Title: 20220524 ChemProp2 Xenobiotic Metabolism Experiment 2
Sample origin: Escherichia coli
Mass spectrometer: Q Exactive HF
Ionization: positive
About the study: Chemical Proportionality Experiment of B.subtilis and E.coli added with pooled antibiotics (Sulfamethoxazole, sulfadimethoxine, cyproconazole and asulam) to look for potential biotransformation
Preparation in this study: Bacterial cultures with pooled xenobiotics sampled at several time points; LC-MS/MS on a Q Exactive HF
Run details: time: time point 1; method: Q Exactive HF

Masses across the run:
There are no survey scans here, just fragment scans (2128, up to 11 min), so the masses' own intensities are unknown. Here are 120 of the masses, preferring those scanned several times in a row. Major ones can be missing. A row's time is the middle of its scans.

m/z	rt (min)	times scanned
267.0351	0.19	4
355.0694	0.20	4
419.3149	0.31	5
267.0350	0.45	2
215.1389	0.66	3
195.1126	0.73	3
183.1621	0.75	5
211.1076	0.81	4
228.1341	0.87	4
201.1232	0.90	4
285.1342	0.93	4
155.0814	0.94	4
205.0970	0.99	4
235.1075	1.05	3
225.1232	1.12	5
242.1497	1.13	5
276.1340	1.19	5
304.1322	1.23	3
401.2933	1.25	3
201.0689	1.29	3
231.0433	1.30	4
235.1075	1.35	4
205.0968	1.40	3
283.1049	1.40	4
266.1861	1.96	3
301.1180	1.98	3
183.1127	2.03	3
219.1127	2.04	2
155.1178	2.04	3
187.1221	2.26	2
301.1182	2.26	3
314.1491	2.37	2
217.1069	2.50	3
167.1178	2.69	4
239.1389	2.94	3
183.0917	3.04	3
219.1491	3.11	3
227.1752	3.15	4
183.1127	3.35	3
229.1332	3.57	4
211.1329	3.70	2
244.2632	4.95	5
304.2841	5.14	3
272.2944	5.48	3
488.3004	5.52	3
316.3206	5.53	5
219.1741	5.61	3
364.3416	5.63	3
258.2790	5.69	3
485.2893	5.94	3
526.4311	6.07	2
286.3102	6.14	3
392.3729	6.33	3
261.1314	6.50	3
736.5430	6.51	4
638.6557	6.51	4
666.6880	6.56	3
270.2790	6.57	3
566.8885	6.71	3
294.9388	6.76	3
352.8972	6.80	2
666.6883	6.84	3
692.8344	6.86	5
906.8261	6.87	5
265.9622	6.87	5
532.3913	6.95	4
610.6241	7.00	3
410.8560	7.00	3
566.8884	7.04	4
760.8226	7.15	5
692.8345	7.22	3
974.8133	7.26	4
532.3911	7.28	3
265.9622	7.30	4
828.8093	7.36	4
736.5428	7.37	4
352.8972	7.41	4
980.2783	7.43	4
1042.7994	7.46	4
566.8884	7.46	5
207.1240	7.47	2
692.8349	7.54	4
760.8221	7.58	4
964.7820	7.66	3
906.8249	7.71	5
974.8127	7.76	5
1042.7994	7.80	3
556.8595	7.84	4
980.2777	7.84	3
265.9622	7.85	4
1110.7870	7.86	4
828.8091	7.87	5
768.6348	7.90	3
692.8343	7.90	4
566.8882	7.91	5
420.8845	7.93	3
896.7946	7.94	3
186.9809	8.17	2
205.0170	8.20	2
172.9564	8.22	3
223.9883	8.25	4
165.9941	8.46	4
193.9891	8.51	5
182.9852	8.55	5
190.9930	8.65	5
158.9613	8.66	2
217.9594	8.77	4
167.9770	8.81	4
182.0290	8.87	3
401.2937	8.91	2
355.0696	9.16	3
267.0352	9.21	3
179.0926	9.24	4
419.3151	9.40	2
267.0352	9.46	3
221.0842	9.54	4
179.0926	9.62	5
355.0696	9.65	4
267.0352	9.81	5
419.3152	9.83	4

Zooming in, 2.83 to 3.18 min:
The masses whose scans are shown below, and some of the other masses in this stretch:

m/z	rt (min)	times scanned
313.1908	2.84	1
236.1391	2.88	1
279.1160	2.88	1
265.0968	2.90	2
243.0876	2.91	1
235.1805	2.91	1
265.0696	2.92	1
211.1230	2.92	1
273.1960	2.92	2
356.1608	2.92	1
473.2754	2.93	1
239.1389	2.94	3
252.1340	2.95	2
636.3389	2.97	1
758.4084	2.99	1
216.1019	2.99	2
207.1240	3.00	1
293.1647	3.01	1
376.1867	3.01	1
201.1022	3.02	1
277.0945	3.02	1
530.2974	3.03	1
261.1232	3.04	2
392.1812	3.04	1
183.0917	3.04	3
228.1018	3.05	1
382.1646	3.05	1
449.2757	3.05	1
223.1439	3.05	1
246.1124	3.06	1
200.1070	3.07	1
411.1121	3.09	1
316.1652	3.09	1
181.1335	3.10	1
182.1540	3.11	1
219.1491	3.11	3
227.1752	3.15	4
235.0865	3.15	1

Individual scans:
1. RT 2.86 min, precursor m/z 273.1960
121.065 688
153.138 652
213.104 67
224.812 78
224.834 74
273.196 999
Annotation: Composition C17H25N2O+; not identified further. (p = 0.99).
Annotated peaks: 121.065 = C8H9O+ loss of C9H16N2 | 153.138 = C9H17N2+ loss of C8H8O | 273.196 = precursor

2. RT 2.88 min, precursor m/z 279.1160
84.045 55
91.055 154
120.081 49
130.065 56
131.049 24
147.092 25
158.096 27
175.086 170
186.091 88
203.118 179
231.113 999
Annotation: Likely formula C14H18N2O2S ([M+H]+, ion C14H19N2O2S+). (p = 1.00). Likely class: Carboxylic acids and derivatives.
Annotated peaks: 84.045 = C4H6NO+ loss of C10H13NOS | 91.055 = C7H7+ loss of C7H12N2O2S | 120.081 = C8H10N+ loss of C6H9NO2S | 130.065 = C9H8N+ loss of C5H11NO2S | 175.086 = C10H11N2O+ loss of C4H8OS | 186.091 = C12H12NO+ loss of C2H7NOS | 203.118 = C12H15N2O+ loss of C2H4OS | 231.113 = C13H15N2O2+ loss of CH4S
Structure candidates for C14H18N2O2S [M+H]+, most likely first: 3-benzyl-6-(2-methylsulfanylethyl)piperazine-2,5-dione, CSCCC1NC(=O)C(Cc2ccccc2)NC1=O (in silico) (0.21) | not listed (0.79)

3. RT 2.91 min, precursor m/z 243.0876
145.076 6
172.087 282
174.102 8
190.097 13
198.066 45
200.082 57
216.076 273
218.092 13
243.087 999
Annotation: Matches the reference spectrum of lumichrome. Formula C12H10N4O2, ion [M+H]+, structure Cc1cc2nc3[nH]c(=O)[nH]c(=O)c3nc2cc1C. (Organoheterocyclic compounds / Pteridines and derivatives).
Annotated peaks: 172.087 = C10H10N3+ loss of C2HNO2 | 198.066 = C11H8N3O+ loss of CH3NO | 200.082 = C11H10N3O+ loss of HNCO | 216.076 = C11H10N3O2+ loss of HCN | 243.087 = precursor

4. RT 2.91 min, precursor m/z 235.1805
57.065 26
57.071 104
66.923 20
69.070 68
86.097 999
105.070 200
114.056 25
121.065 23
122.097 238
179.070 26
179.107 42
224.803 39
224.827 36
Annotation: Likely formula C14H22N2O ([M+H]+, ion C14H23N2O+). (p = 0.99). Likely class: Carboxylic acids and derivatives.
Annotated peaks: 57.071 = C4H9+ loss of C10H14N2O | 69.070 = C5H9+ loss of C9H14N2O | 86.097 = C5H12N+ loss of C9H11NO | 105.070 = C8H9+ loss of C6H14N2O | 122.097 = C8H12N+ loss of C6H11NO

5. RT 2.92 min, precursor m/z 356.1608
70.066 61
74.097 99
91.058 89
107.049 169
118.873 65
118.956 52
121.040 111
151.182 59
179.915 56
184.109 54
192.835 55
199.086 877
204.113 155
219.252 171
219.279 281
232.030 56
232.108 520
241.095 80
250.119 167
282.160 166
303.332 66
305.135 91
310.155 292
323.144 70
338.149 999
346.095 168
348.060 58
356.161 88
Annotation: Likely formula C19H21N3O4 ([M+H]+, ion C19H22N3O4+). (p = 0.78).
Annotated peaks: 70.066 = C4H8N+ | 74.097 = C4H12N+ | 107.049 = C7H7O+ | 121.040 = C6H5N2O+ | 199.086 = C12H11N2O+ loss of C7H11NO3 | 204.113 = C11H14N3O+ loss of C8H8O3 | 232.108 = C12H14N3O2+ loss of C7H8O2 | 250.119 = C12H16N3O3+ loss of C7H6O | 282.160 = C17H20N3O+ loss of C2H2O3 | 310.155 = C18H20N3O2+ loss of CH2O2 | 338.149 = C19H20N3O3+ loss of H2O | 356.161 = precursor

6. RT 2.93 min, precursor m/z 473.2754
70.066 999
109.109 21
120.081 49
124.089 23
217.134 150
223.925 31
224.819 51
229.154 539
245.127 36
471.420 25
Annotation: Composition C25H37N4O5+; not identified further. (p = 0.94). Likely class: Polypeptides.
Annotated peaks: 70.066 = C4H8N+ | 120.081 = C8H10N+ | 217.134 = C13H17N2O+ | 229.154 = C11H21N2O3+

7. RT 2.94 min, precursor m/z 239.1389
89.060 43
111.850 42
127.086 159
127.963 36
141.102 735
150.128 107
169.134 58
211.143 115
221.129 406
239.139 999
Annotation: Composition C12H19N2O3+; not identified further. (p = 0.99).
Annotated peaks: 127.086 = C6H11N2O+ loss of C6H8O2 | 141.102 = C7H13N2O+ loss of C5H6O2 | 150.128 = C10H16N+ loss of C2H3NO3 | 169.134 = C9H17N2O+ loss of C3H2O2 | 211.143 = C11H19N2O2+ loss of CO | 221.129 = C12H17N2O2+ loss of H2O | 239.139 = precursor

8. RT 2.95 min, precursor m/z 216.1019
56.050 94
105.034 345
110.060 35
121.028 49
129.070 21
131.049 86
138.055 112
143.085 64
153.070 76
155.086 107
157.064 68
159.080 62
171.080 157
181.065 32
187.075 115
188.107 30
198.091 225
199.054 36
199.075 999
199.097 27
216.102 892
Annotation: Likely formula C13H13NO2 ([M+H]+, ion C13H14NO2+). (p = 0.80).
Annotated peaks: 56.050 = C3H6N+ loss of C10H8O2 | 105.034 = C7H5O+ loss of C6H9NO | 121.028 = C7H5O2+ loss of C6H9N | 131.049 = C9H7O+ loss of C4H7NO | 138.055 = C7H8NO2+ loss of C6H6 | 143.085 = C11H11+ loss of C2H3NO2 | 153.070 = C12H9+ loss of CH5NO2 | 155.086 = C12H11+ loss of CH3NO2 | 157.064 = C11H9O+ loss of C2H5NO | 159.080 = C11H11O+ loss of C2H3NO | 171.080 = C12H11O+ loss of CH3NO | 187.075 = C12H11O2+ loss of CH3N | 198.091 = C13H12NO+ loss of H2O | 199.075 = C13H11O2+ loss of NH3 | 216.102 = precursor

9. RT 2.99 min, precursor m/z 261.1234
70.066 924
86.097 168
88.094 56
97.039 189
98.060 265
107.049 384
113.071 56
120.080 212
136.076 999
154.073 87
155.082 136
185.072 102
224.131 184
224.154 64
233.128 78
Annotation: [M+H]+ of C14H16N2O3. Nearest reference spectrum cyclo(tyrosyl-prolyl), O=C1C(Cc2ccc(O)cc2)N=C(O)C2CCCN12; the fit is partial, so an isomer is as likely. Compound class: Organic acids and derivatives > Carboxylic acids and derivatives.
Annotated peaks: 70.066 = C4H8N+ loss of C10H9NO3 | 98.060 = C5H8NO+ loss of C9H9NO2 | 107.049 = C7H7O+ loss of C7H10N2O2 | 113.071 = C5H9N2O+ loss of C9H8O2 | 136.076 = C8H10NO+ loss of C6H7NO2 | 155.082 = C7H11N2O2+ loss of C7H6O | 233.128 = C13H17N2O2+ loss of CO

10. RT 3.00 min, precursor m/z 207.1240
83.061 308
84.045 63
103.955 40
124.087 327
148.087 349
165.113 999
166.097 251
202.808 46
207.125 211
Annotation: Composition C10H15N4O+; not identified further. (p = 0.95).
Annotated peaks: 83.061 = C4H7N2+ loss of C6H8N2O | 84.045 = C4H6NO+ loss of C6H9N3 | 124.087 = C6H10N3+ loss of C4H5NO | 148.087 = C8H10N3+ loss of C2H5NO | 165.113 = C8H13N4+ loss of C2H2O | 166.097 = C8H12N3O+ loss of C2H3N | 207.125 = precursor

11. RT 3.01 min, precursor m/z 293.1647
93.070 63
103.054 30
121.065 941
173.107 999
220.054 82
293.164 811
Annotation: Composition C19H21N2O+; not identified further. (p = 1.00).
Annotated peaks: 93.070 = C7H9+ | 121.065 = C8H9O+ loss of C11H12N2 | 173.107 = C11H13N2+ loss of C8H8O | 293.164 = precursor

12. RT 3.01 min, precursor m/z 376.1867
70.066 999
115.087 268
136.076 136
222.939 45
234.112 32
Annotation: Likely formula C19H25N3O5 ([M+H]+, ion C19H26N3O5+). (p = 0.97). Likely class: Carboxylic acids and derivatives.
Annotated peaks: 70.066 = C4H8N+ | 115.087 = C5H11N2O+ | 136.076 = C8H10NO+
Structure candidates for C19H25N3O5 [M+H]+, most likely first: CC(C)C(=O)C(=O)NC(Cc1ccc(O)cc1)C(=O)N1CCCC1C(N)=O (in silico) (0.14) | not listed (0.86)

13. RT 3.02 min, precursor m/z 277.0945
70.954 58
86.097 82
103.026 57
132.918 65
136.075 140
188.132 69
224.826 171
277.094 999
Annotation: Tentative composition C15H14N2NaO2+. Another ion of the same compound would help confirm this.

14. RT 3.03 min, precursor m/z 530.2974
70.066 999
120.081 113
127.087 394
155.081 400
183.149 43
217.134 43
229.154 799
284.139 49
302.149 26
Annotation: Composition C27H40N5O6+; not identified further. (p = 1.00). Likely class: Polypeptides.
Annotated peaks: 70.066 = C4H8N+ | 120.081 = C8H10N+ | 127.087 = C6H11N2O+ | 155.081 = C7H11N2O2+ | 183.149 = C10H19N2O+ | 217.134 = C13H17N2O+ | 229.154 = C11H21N2O3+ | 284.139 = C16H18N3O2+

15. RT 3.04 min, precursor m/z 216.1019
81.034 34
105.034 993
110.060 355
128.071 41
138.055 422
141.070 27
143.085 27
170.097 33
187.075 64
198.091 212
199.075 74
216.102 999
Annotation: Likely formula C13H13NO2 ([M+H]+, ion C13H14NO2+). (p = 0.96).
Annotated peaks: 105.034 = C7H5O+ loss of C6H9NO | 110.060 = C6H8NO+ loss of C7H6O | 128.071 = C6H10NO2+ loss of C7H4 | 138.055 = C7H8NO2+ loss of C6H6 | 187.075 = C12H11O2+ loss of CH3N | 198.091 = C13H12NO+ loss of H2O | 199.075 = C13H11O2+ loss of NH3 | 216.102 = precursor
Structure candidates for C13H13NO2 [M+H]+, most likely first: 5-phenacyl-2,3-dihydro-1H-pyridin-6-one, O=C1NCCC=C1CC(=O)c1ccccc1 (0.50) | 3-benzoyl-1-ethenylpyrrolidin-2-one, C=CN1CCC(C(=O)c2ccccc2)C1=O (0.06) | not listed (0.44)

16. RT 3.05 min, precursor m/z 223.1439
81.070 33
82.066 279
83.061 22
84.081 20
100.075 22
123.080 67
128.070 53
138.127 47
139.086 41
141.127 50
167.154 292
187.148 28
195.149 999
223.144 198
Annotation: Composition C12H19N2O2+; not identified further. (p = 1.00). Likely class: Carboxylic acids and derivatives.
Annotated peaks: 82.066 = C5H8N+ loss of C7H11NO2 | 123.080 = C8H11O+ loss of C4H8N2O | 128.070 = C6H10NO2+ loss of C6H9N | 138.127 = C9H16N+ loss of C3H3NO2 | 139.086 = C7H11N2O+ loss of C5H8O | 141.127 = C9H17O+ loss of C3H2N2O | 167.154 = C10H19N2+ loss of C2O2 | 195.149 = C11H19N2O+ loss of CO | 223.144 = precursor

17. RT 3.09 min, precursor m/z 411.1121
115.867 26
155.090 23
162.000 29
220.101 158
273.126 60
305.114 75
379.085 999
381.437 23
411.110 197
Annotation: Mass differences fit CH4O to 379.085. Candidate ion formulas, none certain: C20H19N4O4S+ 0.10. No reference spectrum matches.

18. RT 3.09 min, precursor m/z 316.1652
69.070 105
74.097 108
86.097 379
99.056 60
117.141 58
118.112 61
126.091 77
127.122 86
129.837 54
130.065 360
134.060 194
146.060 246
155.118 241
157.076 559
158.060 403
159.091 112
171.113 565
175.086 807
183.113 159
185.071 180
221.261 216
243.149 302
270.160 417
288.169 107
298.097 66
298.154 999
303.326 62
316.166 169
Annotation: C17H21N3O3, [M+H]+, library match (level 2). SMILES CC(C)CC1NC(=O)C2CC3(O)c4ccccc4NC3N2C1=O Isomers are not excluded. Class: Indoles and derivatives.
Annotated peaks: 86.097 = C5H12N+ | 126.091 = C7H12NO+ loss of C10H10N2O2 | 127.122 = C7H15N2+ loss of C10H7NO3 | 130.065 = C9H8N+ loss of C8H14N2O3 | 134.060 = C8H8NO+ loss of C9H14N2O2 | 146.060 = C9H8NO+ loss of C8H14N2O2 | 155.118 = C8H15N2O+ loss of C9H7NO2 | 157.076 = C10H9N2+ loss of C7H13NO3 | 158.060 = C10H8NO+ loss of C7H14N2O2 | 159.091 = C10H11N2+ loss of C7H11NO3 | 171.113 = C8H15N2O2+ loss of C9H7NO | 175.086 = C10H11N2O+ loss of C7H11NO2 | 183.113 = C9H15N2O2+ loss of C8H7NO | 185.071 = C11H9N2O+ loss of C6H13NO2 | 243.149 = C15H19N2O+ loss of C2H3NO2 | 270.160 = C16H20N3O+ loss of CH2O2 | 316.166 = precursor

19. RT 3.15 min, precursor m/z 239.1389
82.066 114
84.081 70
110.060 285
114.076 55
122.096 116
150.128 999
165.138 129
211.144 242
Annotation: Tentative composition C12H19N2O3+. (p = 0.80).
Annotated peaks: 82.066 = C5H8N+ loss of C7H11NO3 | 84.081 = C5H10N+ loss of C7H9NO3 | 110.060 = C6H8NO+ loss of C6H11NO2 | 122.096 = C8H12N+ loss of C4H7NO3 | 150.128 = C10H16N+ loss of C2H3NO3 | 165.138 = C10H17N2+ loss of C2H2O3 | 211.144 = C11H19N2O2+ loss of CO

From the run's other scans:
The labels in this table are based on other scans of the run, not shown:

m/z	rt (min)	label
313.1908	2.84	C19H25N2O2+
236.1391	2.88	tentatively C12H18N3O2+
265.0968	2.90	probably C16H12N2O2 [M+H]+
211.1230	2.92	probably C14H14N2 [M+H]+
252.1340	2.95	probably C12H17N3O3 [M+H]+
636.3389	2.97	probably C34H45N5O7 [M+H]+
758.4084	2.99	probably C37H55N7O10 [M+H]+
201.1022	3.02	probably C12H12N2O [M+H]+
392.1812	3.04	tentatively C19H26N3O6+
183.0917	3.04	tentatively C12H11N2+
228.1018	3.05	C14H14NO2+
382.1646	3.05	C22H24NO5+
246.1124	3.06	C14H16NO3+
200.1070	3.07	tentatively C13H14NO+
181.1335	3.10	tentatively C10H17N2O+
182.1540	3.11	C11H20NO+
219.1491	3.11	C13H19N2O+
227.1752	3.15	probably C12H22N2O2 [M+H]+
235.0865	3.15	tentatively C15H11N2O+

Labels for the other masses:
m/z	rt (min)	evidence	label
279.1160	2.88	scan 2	probably C14H18N2O2S [M+H]+
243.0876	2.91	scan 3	putatively lumichrome, C12H10N4O2 [M+H]+
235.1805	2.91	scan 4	probably C14H22N2O [M+H]+
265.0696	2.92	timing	probably [M+Na]+ of the molecule that gives 243.0876 (putatively lumichrome)
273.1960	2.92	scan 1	C17H25N2O+
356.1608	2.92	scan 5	probably C19H21N3O4 [M+H]+
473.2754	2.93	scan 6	C25H37N4O5+
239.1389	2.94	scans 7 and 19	C12H19N2O3+
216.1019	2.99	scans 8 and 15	probably C13H13NO2 [M+H]+
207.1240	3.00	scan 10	C10H15N4O+
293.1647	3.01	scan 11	C19H21N2O+
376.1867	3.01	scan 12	probably C19H25N3O5 [M+H]+
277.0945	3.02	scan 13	tentatively C15H14N2NaO2+
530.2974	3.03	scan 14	C27H40N5O6+
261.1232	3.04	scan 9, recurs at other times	tentatively cyclo(tyrosyl-prolyl) or an isomer, C14H16N2O3 [M+H]+ (perhaps background, or a peak's tail)
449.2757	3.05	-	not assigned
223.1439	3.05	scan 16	C12H19N2O2+
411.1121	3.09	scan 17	not assigned
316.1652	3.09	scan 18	putatively CC(C)CC1NC(=O)C2CC3(O)c4ccccc4NC3N2C1=O or an isomer, C17H21N3O3 [M+H]+

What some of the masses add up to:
- At 2.91 min, 2 masses probably come from one molecule, putatively lumichrome (C12H10N4O2): 243.0876 [M+H]+ and 265.0696 [M+Na]+.